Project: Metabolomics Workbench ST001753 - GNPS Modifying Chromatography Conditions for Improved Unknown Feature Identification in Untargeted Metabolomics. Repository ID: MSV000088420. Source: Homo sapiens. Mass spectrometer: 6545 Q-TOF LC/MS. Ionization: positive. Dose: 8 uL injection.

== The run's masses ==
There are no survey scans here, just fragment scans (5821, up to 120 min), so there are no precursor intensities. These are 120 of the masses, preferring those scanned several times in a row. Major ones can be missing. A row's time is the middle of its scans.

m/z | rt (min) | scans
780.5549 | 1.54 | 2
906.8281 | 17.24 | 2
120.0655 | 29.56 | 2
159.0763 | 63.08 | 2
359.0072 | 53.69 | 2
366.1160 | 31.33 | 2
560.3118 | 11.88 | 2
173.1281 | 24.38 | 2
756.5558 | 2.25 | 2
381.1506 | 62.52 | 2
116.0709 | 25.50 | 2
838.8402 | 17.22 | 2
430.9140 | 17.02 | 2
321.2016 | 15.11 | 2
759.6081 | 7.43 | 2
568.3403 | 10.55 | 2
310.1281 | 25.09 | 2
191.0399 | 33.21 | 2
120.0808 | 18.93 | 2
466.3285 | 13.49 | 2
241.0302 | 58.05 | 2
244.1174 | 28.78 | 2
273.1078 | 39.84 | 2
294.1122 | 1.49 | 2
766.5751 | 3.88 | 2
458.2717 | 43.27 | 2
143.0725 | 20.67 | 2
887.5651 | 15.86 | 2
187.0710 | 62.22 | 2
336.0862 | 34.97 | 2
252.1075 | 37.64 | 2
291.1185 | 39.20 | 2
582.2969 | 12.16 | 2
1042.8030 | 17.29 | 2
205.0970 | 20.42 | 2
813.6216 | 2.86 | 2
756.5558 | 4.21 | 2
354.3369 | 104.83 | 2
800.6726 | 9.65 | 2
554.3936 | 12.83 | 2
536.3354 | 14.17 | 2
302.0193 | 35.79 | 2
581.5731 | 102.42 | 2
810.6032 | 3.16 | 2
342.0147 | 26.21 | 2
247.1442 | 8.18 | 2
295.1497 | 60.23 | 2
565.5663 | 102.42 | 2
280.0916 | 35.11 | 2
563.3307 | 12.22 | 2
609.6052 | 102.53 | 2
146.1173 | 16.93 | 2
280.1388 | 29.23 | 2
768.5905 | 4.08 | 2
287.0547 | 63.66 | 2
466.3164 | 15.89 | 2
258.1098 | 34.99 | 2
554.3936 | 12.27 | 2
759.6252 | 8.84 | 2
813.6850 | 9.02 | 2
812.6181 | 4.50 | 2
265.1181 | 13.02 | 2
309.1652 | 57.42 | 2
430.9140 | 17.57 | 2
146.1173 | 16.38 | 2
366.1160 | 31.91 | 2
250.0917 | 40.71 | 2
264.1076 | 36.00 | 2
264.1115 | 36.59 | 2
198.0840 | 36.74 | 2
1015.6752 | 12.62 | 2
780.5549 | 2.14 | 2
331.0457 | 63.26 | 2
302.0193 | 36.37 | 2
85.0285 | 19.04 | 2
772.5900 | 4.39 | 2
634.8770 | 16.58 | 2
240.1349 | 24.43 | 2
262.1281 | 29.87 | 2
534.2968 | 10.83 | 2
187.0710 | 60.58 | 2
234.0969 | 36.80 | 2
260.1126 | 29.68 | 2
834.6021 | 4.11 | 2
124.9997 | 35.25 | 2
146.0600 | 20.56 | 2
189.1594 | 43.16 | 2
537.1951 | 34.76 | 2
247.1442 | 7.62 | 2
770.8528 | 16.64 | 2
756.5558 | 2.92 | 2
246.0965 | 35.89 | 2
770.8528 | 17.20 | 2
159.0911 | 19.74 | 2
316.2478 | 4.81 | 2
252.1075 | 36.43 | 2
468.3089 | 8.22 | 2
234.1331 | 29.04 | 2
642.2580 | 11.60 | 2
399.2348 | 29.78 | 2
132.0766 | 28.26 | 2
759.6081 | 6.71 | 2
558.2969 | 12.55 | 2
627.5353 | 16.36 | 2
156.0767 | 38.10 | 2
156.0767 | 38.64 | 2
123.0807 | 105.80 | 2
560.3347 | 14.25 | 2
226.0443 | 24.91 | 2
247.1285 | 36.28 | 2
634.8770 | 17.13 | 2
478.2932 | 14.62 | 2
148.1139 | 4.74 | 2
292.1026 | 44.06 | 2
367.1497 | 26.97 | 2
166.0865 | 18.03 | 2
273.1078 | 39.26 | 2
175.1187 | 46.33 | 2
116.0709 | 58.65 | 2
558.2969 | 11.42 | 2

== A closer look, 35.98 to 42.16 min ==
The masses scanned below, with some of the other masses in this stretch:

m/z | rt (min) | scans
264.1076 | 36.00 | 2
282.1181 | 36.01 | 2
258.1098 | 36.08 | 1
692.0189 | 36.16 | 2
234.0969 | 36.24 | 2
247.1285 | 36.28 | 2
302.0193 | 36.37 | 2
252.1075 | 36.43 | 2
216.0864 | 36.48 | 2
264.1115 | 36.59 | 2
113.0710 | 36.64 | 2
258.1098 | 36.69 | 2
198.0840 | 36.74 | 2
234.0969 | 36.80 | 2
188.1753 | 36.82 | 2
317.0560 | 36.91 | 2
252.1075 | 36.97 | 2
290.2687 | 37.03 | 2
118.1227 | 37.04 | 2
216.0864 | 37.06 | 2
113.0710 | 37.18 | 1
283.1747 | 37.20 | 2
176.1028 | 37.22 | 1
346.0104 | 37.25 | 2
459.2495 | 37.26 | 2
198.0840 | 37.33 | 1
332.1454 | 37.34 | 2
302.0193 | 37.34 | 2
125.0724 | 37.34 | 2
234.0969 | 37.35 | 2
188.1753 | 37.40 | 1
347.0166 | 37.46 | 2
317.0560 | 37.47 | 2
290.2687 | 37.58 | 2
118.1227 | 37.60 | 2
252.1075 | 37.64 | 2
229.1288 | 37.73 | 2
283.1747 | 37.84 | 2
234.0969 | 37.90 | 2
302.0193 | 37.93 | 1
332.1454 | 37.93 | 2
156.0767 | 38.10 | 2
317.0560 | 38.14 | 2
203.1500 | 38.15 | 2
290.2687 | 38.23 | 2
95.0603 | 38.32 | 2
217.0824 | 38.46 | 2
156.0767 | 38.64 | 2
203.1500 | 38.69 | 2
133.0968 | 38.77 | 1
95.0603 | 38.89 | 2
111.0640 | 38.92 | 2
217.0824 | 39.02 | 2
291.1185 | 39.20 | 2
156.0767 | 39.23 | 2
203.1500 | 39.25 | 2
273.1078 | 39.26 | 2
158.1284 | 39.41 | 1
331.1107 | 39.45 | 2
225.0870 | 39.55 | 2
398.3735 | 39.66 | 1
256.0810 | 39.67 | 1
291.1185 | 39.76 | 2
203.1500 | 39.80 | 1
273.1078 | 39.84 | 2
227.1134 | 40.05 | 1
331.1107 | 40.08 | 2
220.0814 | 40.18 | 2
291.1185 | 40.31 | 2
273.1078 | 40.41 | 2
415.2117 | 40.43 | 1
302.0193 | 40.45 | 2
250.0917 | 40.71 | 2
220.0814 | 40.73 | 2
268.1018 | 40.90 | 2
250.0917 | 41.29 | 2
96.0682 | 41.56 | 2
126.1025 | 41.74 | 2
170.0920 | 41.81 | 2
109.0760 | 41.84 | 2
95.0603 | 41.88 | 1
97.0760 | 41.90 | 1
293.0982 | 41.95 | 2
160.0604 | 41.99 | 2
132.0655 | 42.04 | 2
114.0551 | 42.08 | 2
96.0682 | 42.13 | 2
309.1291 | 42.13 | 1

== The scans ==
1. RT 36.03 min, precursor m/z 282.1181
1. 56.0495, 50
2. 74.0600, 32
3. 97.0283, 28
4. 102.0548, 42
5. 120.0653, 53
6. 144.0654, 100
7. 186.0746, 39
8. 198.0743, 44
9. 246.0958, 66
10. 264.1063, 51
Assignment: Likely formula C10H19NO8 ([M+H]+, ion C10H20NO8+). Estimated probability 0.97.
Possible structures for C10H19NO8 [M+H]+ (probability):
0.09 CC(O)C(NCC1(O)OCC(O)C(O)C1O)C(=O)O
0.06 CC(O)C(NCC(=O)C(O)C(O)C(O)CO)C(=O)O
0.06 CC(O)C(NC(C=O)C(O)C(O)C(O)CO)C(=O)O (in silico)
0.04 N-(1-Deoxy-1-fructosyl)threonine, CC(O)C(NCC1(O)OC(CO)C(O)C1O)C(=O)O
0.75 none of these
Assigned peaks:
264.1063: C10H18NO7+ (loss of H2O)
246.0958: C10H16NO6+ (loss of 2 H2O)
186.0746: C8H12NO4+
144.0654: C6H10NO3+
120.0653: C4H10NO3+
102.0548: C4H8NO2+
97.0283: C5H5O2+
74.0600: C3H8NO+
56.0495: C3H6N+

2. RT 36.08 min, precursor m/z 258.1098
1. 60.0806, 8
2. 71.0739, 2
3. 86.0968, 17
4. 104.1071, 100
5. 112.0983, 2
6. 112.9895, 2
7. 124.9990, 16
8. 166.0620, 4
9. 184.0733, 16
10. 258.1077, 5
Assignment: Glycero-3-phosphocholine, C8H21NO6P, [M]+, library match (level 2). SMILES C[N+](C)(C)CCOP(=O)(O)OCC(O)CO.
Assigned peaks:
258.1077: C8H21NO6P+ (precursor)
184.0733: C5H15NO4P+ (loss of C3H6O2)
124.9990: C2H6O4P+
104.1071: C5H14NO+
86.0968: C5H12N+
60.0806: C3H10N+

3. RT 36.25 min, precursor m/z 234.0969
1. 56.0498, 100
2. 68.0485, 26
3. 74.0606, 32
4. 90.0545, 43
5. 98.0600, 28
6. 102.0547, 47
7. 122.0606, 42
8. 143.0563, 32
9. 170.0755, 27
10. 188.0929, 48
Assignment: Ion formula C9H16NO6+; adduct and structure open. Estimated probability 0.99. Class: Carboxylic acids and derivatives.
Assigned peaks:
122.0606: C7H8NO+
102.0547: C4H8NO2+
98.0600: C5H8NO+
90.0545: C3H8NO2+
74.0606: C3H8NO+
68.0485: C4H6N+
56.0498: C3H6N+

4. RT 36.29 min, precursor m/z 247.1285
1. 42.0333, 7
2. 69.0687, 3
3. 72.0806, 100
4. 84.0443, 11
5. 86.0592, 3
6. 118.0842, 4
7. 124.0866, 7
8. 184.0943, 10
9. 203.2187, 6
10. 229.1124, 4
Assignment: Likely formula C10H18N2O5 ([M+H]+, ion C10H19N2O5+). Estimated probability 0.93. Class: Carboxylic acids and derivatives.
Possible structures for C10H18N2O5 [M+H]+ (probability):
0.59 gamma-glutamylvaline, CC(C)C(NC(=O)CCC(N)C(=O)O)C(=O)O
0.04 2-amino-5-[[(1S)-1-carboxybutyl]amino]-5-oxopentanoic acid, CCCC(NC(=O)CCC(N)C(=O)O)C(=O)O
0.37 none of these
Assigned peaks:
84.0443: C4H6NO+
72.0806: C4H10N+
42.0333: C2H4N+

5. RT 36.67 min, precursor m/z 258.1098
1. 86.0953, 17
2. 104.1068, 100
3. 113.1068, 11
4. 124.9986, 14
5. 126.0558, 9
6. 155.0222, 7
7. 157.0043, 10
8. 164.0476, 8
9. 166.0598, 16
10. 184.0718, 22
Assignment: By mass alone: 126.0558 C6H8NO2+, 113.1068 C6H13N2+, 104.1068 C5H14NO+, 86.0953 C5H12N+. Formula candidates: C8H21NO6P+ 0.24. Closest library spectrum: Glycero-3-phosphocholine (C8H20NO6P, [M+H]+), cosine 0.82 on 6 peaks; too weak to name it.

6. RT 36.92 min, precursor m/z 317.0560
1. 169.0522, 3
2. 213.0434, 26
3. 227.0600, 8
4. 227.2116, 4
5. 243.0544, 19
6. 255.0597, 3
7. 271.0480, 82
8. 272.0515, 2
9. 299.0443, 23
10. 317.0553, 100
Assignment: Neutral losses: H2O to 299.0443, C2H2O3 to 243.0544. Formula candidates: C10H13N4O6S+ 0.35. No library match.

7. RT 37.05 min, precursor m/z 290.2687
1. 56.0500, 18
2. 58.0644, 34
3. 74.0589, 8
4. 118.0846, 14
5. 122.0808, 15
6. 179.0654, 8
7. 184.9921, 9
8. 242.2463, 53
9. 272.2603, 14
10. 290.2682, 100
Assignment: Likely formula C16H35NO3 ([M+H]+, ion C16H36NO3+). Estimated probability 0.76.
Assigned peaks:
290.2682: C16H36NO3+ (precursor)
242.2463: C15H32NO+ (loss of CH4O2)
122.0808: C4H12NO3+
74.0589: C3H8NO+
58.0644: C3H8N+
56.0500: C3H6N+

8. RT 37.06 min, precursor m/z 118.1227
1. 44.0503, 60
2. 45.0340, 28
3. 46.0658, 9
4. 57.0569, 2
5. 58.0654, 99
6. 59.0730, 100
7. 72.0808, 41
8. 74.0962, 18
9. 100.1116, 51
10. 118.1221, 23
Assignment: Likely N,N-Diethylethanolamine, CCN(CC)CCO (C6H15NO, [M+H]+). Estimated probability 0.80. Class: Organonitrogen compounds.
Possible structures for C6H15NO [M+H]+ (probability):
0.80 N,N-Diethylethanolamine, CCN(CC)CCO
0.20 none of these
Assigned peaks:
118.1221: C6H16NO+ (precursor)
100.1116: C6H14N+ (loss of H2O)
74.0962: C4H12N+ (loss of C2H4O)
72.0808: C4H10N+ (loss of C2H6O)
58.0654: C3H8N+ (loss of C3H8O)
46.0658: C2H8N+ (loss of C4H8O)
45.0340: C2H5O+ (loss of C4H11N)
44.0503: C2H6N+ (loss of C4H10O)

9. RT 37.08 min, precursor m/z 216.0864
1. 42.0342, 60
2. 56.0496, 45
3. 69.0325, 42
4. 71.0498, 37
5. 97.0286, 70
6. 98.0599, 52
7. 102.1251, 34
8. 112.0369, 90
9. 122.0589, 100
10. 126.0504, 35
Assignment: Best ion formula, uncertain: C9H14NO5+. Estimated probability 0.68.
Possible structures (probability):
0.04 CC1OC(C(O)C(O)CO)C(C=O)NC1=O as [M+H-H2O]+
0.03 [acetyloxy(furan-2-yl)methyl] acetate, CC(=O)OC(OC(C)=O)c1ccco1 as [M+NH4]+
0.03 CCOC(=O)N1CCC(=O)C(C(=O)O)C1 as [M+H]+ (in silico)
0.90 none of these
Assigned peaks:
122.0589: C7H8NO+ (loss of C2H6O4)
98.0599: C5H8NO+
97.0286: C5H5O2+
71.0498: C4H7O+
69.0325: C4H5O+
56.0496: C3H6N+
42.0342: C2H4N+

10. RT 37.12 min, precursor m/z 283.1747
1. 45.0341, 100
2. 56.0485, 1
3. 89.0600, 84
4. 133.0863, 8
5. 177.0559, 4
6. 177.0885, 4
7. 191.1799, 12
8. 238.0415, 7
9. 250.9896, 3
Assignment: Tentatively Hexaethylene glycol, OCCOCCOCCOCCOCCOCCO (C12H26O7, [M+H]+). Estimated probability 0.69. Class: Organooxygen compounds.
Possible structures for C12H26O7 [M+H]+ (probability):
0.69 Hexaethylene glycol, OCCOCCOCCOCCOCCOCCO
0.31 none of these
Assigned peaks:
133.0863: C6H13O3+
89.0600: C4H9O2+
45.0341: C2H5O+

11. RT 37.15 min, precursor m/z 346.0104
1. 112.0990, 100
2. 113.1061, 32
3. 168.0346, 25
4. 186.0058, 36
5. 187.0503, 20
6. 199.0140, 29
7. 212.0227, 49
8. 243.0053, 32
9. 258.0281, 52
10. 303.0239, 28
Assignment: Formula: undetermined. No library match.

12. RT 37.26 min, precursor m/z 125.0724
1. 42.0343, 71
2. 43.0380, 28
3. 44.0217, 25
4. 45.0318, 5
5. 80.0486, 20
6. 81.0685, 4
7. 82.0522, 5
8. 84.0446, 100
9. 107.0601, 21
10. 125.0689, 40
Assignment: By mass alone: 107.0601 C6H7N2+, 84.0446 C4H6NO+, 42.0343 C2H4N+. Formula: undetermined. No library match.

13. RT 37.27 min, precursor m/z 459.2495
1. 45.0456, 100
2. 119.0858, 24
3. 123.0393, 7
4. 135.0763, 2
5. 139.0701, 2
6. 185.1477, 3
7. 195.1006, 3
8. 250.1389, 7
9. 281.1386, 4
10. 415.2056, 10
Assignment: By mass alone: 119.0858 C9H11+. Formula candidates: C25H35N2O6+ 0.35. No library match.

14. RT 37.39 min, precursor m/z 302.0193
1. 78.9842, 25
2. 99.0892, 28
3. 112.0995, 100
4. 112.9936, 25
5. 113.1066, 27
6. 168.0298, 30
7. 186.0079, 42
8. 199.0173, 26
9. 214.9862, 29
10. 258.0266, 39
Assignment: Formula: undetermined. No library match.

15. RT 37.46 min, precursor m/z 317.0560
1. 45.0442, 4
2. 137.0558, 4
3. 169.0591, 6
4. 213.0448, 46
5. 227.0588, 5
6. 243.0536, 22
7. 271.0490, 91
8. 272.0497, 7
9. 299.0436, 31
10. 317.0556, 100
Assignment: Neutral losses: H2O to 299.0436, CH2O2 to 271.0490, C2H2O3 to 243.0536. Formula candidates: C10H13N4O6S+ 0.27. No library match.

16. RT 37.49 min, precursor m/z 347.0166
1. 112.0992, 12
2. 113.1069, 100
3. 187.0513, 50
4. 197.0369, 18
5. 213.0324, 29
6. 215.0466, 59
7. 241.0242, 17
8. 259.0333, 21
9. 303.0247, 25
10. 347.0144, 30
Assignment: Neutral losses: CO2 to 303.0247. By mass alone: 113.1069 C6H13N2+. Formula: undetermined. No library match.

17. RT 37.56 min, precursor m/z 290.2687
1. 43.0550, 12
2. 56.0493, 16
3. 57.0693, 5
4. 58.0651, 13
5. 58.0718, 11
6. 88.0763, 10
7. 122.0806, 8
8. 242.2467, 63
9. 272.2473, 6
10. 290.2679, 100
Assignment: [M+H]+ of C16H35NO3; a weak lead is N,N-bis(2-hydroxyethyl)dodecan-1-amine oxide, CCCCCCCCCCCC[N+]([O-])(CCO)CCO or something close to it. Estimated probability 0.64. Class: Organonitrogen compounds.
Assigned peaks:
290.2679: C16H36NO3+ (precursor)
242.2467: C15H32NO+ (loss of CH4O2)
122.0806: C4H12NO3+
88.0763: C4H10NO+
58.0651: C3H8N+
57.0693: C4H9+
56.0493: C3H6N+
43.0550: C3H7+

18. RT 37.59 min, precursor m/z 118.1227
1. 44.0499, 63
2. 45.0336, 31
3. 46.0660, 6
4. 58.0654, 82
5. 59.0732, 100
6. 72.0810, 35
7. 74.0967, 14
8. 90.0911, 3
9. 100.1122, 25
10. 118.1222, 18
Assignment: Likely N,N-Diethylethanolamine, CCN(CC)CCO (C6H15NO, [M+H]+). Estimated probability 0.80.
Possible structures for C6H15NO [M+H]+ (probability):
0.80 N,N-Diethylethanolamine, CCN(CC)CCO
0.20 none of these
Assigned peaks:
118.1222: C6H16NO+ (precursor)
100.1122: C6H14N+ (loss of H2O)
74.0967: C4H12N+ (loss of C2H4O)
72.0810: C4H10N+ (loss of C2H6O)
58.0654: C3H8N+ (loss of C3H8O)
46.0660: C2H8N+ (loss of C4H8O)
45.0336: C2H5O+ (loss of C4H11N)
44.0499: C2H6N+ (loss of C4H10O)

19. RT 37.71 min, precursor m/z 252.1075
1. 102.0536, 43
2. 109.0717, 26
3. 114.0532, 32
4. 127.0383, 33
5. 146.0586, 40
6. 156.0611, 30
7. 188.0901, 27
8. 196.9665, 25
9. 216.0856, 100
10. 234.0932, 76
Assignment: Ion formula C9H18NO7+; adduct and structure open. A better scan would help confirm this.

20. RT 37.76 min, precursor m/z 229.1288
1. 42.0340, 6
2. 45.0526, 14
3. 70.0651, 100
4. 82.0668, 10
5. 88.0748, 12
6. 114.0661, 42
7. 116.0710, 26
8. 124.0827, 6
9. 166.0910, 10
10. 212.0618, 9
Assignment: Likely CC1NC(=NCCCC(N)C(=O)O)N=C1O (C9H16N4O3, [M+H]+). Estimated probability 0.84. Class: Carboxylic acids and derivatives.
Possible structures for C9H16N4O3 [M+H]+ (probability):
0.84 CC1NC(=NCCCC(N)C(=O)O)N=C1O
0.16 none of these
Assigned peaks:
116.0710: C5H10NO2+ (piece *CCCC(N)C(=O)O)
114.0661: C4H8N3O+ (piece *N=C1N=C(O)C(C)N1)
88.0748: C4H10NO+
70.0651: C4H8N+
42.0340: C2H4N+

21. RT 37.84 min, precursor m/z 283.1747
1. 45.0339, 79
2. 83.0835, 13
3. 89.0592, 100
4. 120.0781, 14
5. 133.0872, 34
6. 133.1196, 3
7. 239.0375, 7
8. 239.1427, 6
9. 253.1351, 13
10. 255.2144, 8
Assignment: By mass alone: 89.0592 C4H9O2+, 45.0339 C2H5O+. Formula: undetermined. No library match.

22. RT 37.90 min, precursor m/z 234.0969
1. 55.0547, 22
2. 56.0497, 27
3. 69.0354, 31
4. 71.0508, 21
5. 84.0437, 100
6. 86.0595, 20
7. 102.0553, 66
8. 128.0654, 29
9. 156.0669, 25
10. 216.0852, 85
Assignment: Best ion formula, uncertain: C9H16NO6+. Estimated probability 0.65.
Assigned peaks:
216.0852: C9H14NO5+ (loss of H2O)
102.0553: C4H8NO2+
86.0595: C4H8NO+
84.0437: C4H6NO+
56.0497: C3H6N+
55.0547: C4H7+

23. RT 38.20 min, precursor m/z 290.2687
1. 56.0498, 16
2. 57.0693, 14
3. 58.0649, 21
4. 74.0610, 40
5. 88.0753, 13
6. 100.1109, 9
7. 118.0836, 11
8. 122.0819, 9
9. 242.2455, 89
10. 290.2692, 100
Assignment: Ion formula C16H36NO3+; adduct and structure open. Estimated probability 0.99. Class: Organonitrogen compounds.
Assigned peaks:
290.2692: C16H36NO3+ (precursor)
122.0819: C4H12NO3+
100.1109: C6H14N+
88.0753: C4H10NO+
74.0610: C3H8NO+
58.0649: C3H8N+
57.0693: C4H9+
56.0498: C3H6N+

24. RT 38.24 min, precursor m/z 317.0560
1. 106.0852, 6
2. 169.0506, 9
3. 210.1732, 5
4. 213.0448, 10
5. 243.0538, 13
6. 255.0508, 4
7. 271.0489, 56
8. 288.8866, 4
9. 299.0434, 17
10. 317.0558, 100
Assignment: Neutral losses: H2O to 299.0434, CH2O2 to 271.0489, C2H2O3 to 243.0538. By mass alone: 106.0852 C4H12NO2+. Formula candidates: C10H13N4O6S+ 0.27. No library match.

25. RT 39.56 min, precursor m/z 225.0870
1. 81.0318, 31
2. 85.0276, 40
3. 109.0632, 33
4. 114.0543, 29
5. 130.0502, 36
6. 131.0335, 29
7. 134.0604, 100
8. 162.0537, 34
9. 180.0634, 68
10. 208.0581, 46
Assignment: Likely formula C10H12N2O4 ([M+H]+, ion C10H13N2O4+). Estimated probability 0.91. Class: Carboxylic acids and derivatives.
Possible structures for C10H12N2O4 [M+H]+ (probability):
0.19 NC(=O)CCC(N=Cc1ccco1)C(=O)O (in silico)
0.81 none of these
Assigned peaks:
162.0537: C9H8NO2+ (loss of CH5NO2)
134.0604: C8H8NO+ (loss of C2H5NO3)
131.0335: C5H7O4+ (loss of C5H6N2)
130.0502: C5H8NO3+ (loss of C5H5NO)
114.0543: C5H8NO2+
85.0276: C4H5O2+

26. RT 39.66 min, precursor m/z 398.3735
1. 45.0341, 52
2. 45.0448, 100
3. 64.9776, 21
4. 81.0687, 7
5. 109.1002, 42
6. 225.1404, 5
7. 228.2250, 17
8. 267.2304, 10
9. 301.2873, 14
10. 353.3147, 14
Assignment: Neutral losses: C2H7N to 353.3147. Formula candidates: C23H48N3O2+ 0.62. If right, neutral C23H47N3O2, [M+H]+. Under C23H48N3O2+: assigned ions: 353.3147 C21H41N2O2+, 301.2873 C22H37+, 267.2304 C17H31O2+, 109.1002 C8H13+, 45.0341 C2H5O+. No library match.

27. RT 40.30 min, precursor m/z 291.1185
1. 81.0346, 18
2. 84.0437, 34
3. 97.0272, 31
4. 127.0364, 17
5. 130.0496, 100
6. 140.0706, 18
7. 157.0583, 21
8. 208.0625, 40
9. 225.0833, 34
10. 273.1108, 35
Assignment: Ion formula C11H19N2O7+; adduct and structure open. Estimated probability 0.99.
Possible structures (probability):
0.24 Chrysopine, NC(=O)CCC1NCC2(OCC(O)C(O)C2O)OC1=O as [M+H]+
0.21 NC(=O)CCC(NCC(=O)C(O)C(O)C(O)CO)C(=O)O as [M+H-H2O]+
0.55 none of these
Assigned peaks:
140.0706: C7H10NO2+
130.0496: C5H8NO3+
97.0272: C5H5O2+
84.0437: C4H6NO+

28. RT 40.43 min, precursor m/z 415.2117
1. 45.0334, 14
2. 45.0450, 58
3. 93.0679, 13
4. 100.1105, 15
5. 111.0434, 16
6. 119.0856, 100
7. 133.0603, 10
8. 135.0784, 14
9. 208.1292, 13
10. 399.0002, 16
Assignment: By mass alone: 119.0856 C9H11+, 45.0334 C2H5O+. Formula: undetermined. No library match.

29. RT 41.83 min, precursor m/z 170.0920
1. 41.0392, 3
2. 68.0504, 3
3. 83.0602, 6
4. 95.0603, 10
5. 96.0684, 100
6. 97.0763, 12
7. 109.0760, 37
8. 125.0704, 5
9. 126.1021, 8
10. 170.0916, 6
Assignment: [M+H]+, C7H11N3O2, Cn1cncc1CC(N)C(=O)O, 3-methylhistidine [level 2] Alternative with the same formula: 1-Methyl-L-histidine (Cn1cnc(CC(N)C(=O)O)c1).
Assigned peaks:
170.0916: C7H12N3O2+ (precursor)
126.1021: C6H12N3+ (loss of CO2)
125.0704: C6H9N2O+ (loss of CH3NO)
109.0760: C6H9N2+ (loss of CH3NO2)
97.0763: C5H9N2+ (loss of C2H3NO2)
95.0603: C5H7N2+ (loss of C2H5NO2)
83.0602: C4H7N2+ (loss of C3H5NO2)
68.0504: C4H6N+

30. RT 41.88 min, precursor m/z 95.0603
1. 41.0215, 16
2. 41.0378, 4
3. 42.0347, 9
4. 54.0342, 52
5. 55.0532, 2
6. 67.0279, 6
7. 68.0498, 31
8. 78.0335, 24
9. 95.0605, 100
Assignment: Ion formula C5H7N2+; adduct and structure open. Possibly formed in the source. Estimated probability 1.00.
Assigned peaks:
95.0605: C5H7N2+ (precursor)
78.0335: C5H4N+ (loss of NH3)
68.0498: C4H6N+ (loss of HCN)
67.0279: C3H3N2+ (loss of C2H4)
54.0342: C3H4N+ (loss of C2H3N)
42.0347: C2H4N+ (loss of C3H3N)
41.0378: C3H5+ (loss of C2H2N2)

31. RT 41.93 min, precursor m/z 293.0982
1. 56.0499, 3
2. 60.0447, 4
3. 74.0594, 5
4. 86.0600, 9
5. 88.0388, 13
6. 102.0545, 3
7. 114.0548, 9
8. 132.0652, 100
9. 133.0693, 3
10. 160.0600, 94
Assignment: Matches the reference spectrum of EDTA. Formula C10H16N2O8, ion [M+H]+, structure O=C(O)CN(CCN(CC(=O)O)CC(=O)O)CC(=O)O. Class: Organic acids and derivatives / Carboxylic acids and derivatives.
Assigned peaks:
160.0600: C6H10NO4+ (piece *CCN(CC(=O)O)CC(=O)O)
132.0652: C5H10NO3+
114.0548: C5H8NO2+
102.0545: C4H8NO2+
88.0388: C3H6NO2+
86.0600: C4H8NO+
74.0594: C3H8NO+
60.0447: C2H6NO+
56.0499: C3H6N+

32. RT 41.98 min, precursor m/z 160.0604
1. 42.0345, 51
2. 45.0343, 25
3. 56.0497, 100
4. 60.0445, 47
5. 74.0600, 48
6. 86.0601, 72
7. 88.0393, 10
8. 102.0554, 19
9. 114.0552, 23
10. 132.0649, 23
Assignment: Ion formula C6H10NO4+; adduct and structure open. Estimated probability 0.99. Class: Carboxylic acids and derivatives.
Assigned peaks:
132.0649: C5H10NO3+ (loss of CO)
114.0552: C5H8NO2+ (loss of CH2O2)
102.0554: C4H8NO2+ (loss of C2H2O2)
88.0393: C3H6NO2+ (loss of C3H4O2)
86.0601: C4H8NO+ (loss of C2H2O3)
74.0600: C3H8NO+ (loss of C3H2O3)
60.0445: C2H6NO+
56.0497: C3H6N+
45.0343: C2H5O+
42.0345: C2H4N+

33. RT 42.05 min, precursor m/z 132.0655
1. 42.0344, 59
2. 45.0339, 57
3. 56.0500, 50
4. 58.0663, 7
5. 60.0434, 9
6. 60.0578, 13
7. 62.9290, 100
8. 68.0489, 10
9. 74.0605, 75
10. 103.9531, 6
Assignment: Likely formula C5H9NO3 ([M+H]+, ion C5H10NO3+). Estimated probability 0.88.
Assigned peaks:
74.0605: C3H8NO+ (loss of C2H2O2)
68.0489: C4H6N+ (loss of CH2O2 + H2O)
60.0434: C2H6NO+ (loss of C3H4O2)
56.0500: C3H6N+ (loss of C2H4O3)
45.0339: C2H5O+ (loss of C3H5NO2)
42.0344: C2H4N+ (loss of C3H6O3)

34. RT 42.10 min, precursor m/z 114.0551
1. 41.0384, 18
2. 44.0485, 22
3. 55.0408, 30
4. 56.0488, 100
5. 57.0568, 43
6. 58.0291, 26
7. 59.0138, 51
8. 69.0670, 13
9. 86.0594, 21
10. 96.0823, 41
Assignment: Likely formula C5H7NO2 ([M+H]+, ion C5H8NO2+). Estimated probability 0.81.
Possible structures for C5H7NO2 [M+H]+ (probability):
0.17 N-Methylsuccinimide, CN1C(=O)CCC1=O
0.03 2-ethylidene-1,3-oxazolidin-4-one, CC=C1NC(=O)CO1
0.80 none of these
Assigned peaks:
86.0594: C4H8NO+ (loss of CO)
58.0291: C2H4NO+ (loss of C3H4O)
56.0488: C3H6N+ (loss of C2H2O2)
44.0485: C2H6N+ (loss of C3H2O2)
41.0384: C3H5+ (loss of C2H3NO2)

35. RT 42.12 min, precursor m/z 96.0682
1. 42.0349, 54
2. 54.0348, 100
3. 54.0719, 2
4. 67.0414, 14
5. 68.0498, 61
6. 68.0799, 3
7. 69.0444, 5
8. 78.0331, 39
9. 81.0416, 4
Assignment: By mass alone: 69.0444 C3H5N2+, 68.0498 C4H6N+, 54.0348 C3H4N+. Formula: undetermined. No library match.

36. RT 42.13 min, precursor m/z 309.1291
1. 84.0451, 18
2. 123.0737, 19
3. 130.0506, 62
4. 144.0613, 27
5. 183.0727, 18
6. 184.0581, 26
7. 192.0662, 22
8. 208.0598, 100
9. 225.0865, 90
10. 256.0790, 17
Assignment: Ion formula C11H21N2O8+; adduct and structure open. A better scan would help confirm this. Estimated probability 0.92.
Assigned peaks:
225.0865: C10H13N2O4+
208.0598: C10H10NO4+
192.0662: C10H10NO3+
130.0506: C5H8NO3+
84.0451: C4H6NO+

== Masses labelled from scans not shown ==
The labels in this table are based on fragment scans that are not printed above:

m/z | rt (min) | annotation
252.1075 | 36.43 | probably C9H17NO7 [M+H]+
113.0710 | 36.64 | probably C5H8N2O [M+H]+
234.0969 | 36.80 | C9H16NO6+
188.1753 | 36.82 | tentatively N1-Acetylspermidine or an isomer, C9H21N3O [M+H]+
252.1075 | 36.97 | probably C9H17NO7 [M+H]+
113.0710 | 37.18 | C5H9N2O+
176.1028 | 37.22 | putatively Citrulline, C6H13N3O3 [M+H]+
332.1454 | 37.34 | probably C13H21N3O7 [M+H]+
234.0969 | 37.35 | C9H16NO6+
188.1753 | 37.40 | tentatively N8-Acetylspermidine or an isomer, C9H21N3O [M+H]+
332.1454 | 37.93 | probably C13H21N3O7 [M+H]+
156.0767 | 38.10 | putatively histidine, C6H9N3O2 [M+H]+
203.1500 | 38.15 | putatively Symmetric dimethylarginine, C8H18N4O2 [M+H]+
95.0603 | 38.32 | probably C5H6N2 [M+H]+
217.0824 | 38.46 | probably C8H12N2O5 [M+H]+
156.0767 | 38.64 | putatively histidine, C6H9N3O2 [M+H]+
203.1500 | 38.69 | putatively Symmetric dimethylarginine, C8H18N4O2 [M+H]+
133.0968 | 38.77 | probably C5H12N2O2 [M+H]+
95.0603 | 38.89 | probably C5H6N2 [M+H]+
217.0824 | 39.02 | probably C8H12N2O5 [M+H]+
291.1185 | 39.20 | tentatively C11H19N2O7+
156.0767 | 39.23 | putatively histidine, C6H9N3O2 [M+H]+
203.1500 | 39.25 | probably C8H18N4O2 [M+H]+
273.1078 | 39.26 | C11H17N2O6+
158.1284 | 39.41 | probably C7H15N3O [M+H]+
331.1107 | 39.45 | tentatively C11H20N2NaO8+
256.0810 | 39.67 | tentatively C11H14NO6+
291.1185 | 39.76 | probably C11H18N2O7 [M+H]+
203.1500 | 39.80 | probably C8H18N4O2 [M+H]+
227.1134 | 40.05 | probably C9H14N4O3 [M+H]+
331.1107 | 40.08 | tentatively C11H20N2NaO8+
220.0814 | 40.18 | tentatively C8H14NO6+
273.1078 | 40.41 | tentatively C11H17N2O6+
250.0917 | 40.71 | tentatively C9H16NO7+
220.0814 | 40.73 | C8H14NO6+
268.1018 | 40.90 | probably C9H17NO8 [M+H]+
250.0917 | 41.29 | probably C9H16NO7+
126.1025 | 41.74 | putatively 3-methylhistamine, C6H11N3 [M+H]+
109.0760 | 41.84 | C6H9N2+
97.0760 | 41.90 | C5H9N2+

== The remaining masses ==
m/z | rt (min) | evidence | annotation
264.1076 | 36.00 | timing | probably [M+H-H2O]+ of the molecule that gives 282.1181 (C10H19NO8)
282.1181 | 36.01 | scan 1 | probably C10H19NO8 [M+H]+
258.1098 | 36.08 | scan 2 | putatively Glycero-3-phosphocholine, C8H21NO6P [M]+
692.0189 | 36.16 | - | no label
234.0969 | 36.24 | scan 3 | C9H16NO6+
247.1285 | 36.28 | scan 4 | probably C10H18N2O5 [M+H]+
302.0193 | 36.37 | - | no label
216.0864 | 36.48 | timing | probably [M+H-2H2O]+ of the molecule that gives 252.1075 (C9H17NO7)
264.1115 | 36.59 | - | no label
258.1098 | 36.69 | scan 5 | no label
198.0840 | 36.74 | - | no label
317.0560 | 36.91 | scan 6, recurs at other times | no label (perhaps background, or a peak's tail)
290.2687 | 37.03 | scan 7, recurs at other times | probably C16H35NO3 [M+H]+ (perhaps background, or a peak's tail)
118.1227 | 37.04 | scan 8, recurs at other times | likely N,N-Diethylethanolamine, C6H15NO [M+H]+, usually a lab contaminant (perhaps background, or a peak's tail)
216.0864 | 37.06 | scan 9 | tentatively C9H14NO5+
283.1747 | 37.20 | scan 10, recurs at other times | tentatively Hexaethylene glycol, C12H26O7 [M+H]+, usually a lab contaminant (perhaps background, or a peak's tail)
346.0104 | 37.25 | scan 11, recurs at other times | no label (perhaps background, or a peak's tail)
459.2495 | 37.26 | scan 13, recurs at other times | no label (perhaps background, or a peak's tail)
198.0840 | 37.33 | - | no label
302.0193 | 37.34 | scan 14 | no label
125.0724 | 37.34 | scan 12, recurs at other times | no label (perhaps background, or a peak's tail)
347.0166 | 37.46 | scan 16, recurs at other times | no label (perhaps background, or a peak's tail)
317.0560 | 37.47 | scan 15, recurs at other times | no label (perhaps background, or a peak's tail)
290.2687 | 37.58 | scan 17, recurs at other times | tentatively N,N-bis(2-hydroxyethyl)dodecan-1-amine oxide or an isomer, C16H35NO3 [M+H]+, usually a lab contaminant (perhaps background, or a peak's tail)
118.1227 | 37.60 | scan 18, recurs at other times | likely N,N-Diethylethanolamine, C6H15NO [M+H]+, usually a lab contaminant (perhaps background, or a peak's tail)
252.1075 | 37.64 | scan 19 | probably C9H18NO7+
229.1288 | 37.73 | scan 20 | likely CC1NC(=NCCCC(N)C(=O)O)N=C1O, C9H16N4O3 [M+H]+
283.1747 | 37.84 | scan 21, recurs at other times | no label (perhaps background, or a peak's tail)
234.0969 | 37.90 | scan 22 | tentatively C9H16NO6+
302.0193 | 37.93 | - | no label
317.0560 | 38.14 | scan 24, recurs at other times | no label (perhaps background, or a peak's tail)
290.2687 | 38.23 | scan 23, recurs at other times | C16H36NO3+ (perhaps background, or a peak's tail)
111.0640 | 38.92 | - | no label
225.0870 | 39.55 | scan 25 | probably C10H12N2O4 [M+H]+
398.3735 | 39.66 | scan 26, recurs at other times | no label (perhaps background, or a peak's tail)
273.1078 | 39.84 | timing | probably [M+H-H2O]+ of the molecule that gives 291.1185 (C11H18N2O7)
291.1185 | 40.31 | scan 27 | C11H19N2O7+
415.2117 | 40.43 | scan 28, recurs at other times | no label (perhaps background, or a peak's tail)
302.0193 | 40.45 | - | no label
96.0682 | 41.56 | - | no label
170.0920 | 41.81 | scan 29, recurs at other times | putatively 3-methylhistidine or an isomer, C7H11N3O2 [M+H]+ (perhaps background, or a peak's tail)
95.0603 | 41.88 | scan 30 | C5H7N2+
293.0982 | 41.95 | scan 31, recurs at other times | putatively EDTA, C10H16N2O8 [M+H]+, usually a lab contaminant (perhaps background, or a peak's tail)
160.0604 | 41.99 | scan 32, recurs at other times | C6H10NO4+ (perhaps background, or a peak's tail)
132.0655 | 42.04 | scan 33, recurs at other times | probably C5H9NO3 [M+H]+ (perhaps background, or a peak's tail)
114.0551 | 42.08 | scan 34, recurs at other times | probably C5H7NO2 [M+H]+ (perhaps background, or a peak's tail)
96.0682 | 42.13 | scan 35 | no label
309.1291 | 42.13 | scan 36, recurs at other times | probably C11H21N2O8+ (perhaps background, or a peak's tail)

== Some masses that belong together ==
- At 36.01 min, 2 masses probably come from one molecule, C10H19NO8: 282.1181 [M+H]+ and 264.1076 [M+H-H2O]+.
- At 36.43 min, 2 masses probably come from one molecule, C9H17NO7: 252.1075 [M+H]+ and 216.0864 [M+H-2H2O]+.
- At 39.76 min, 2 masses probably come from one molecule, C11H18N2O7: 291.1185 [M+H]+ and 273.1078 [M+H-H2O]+.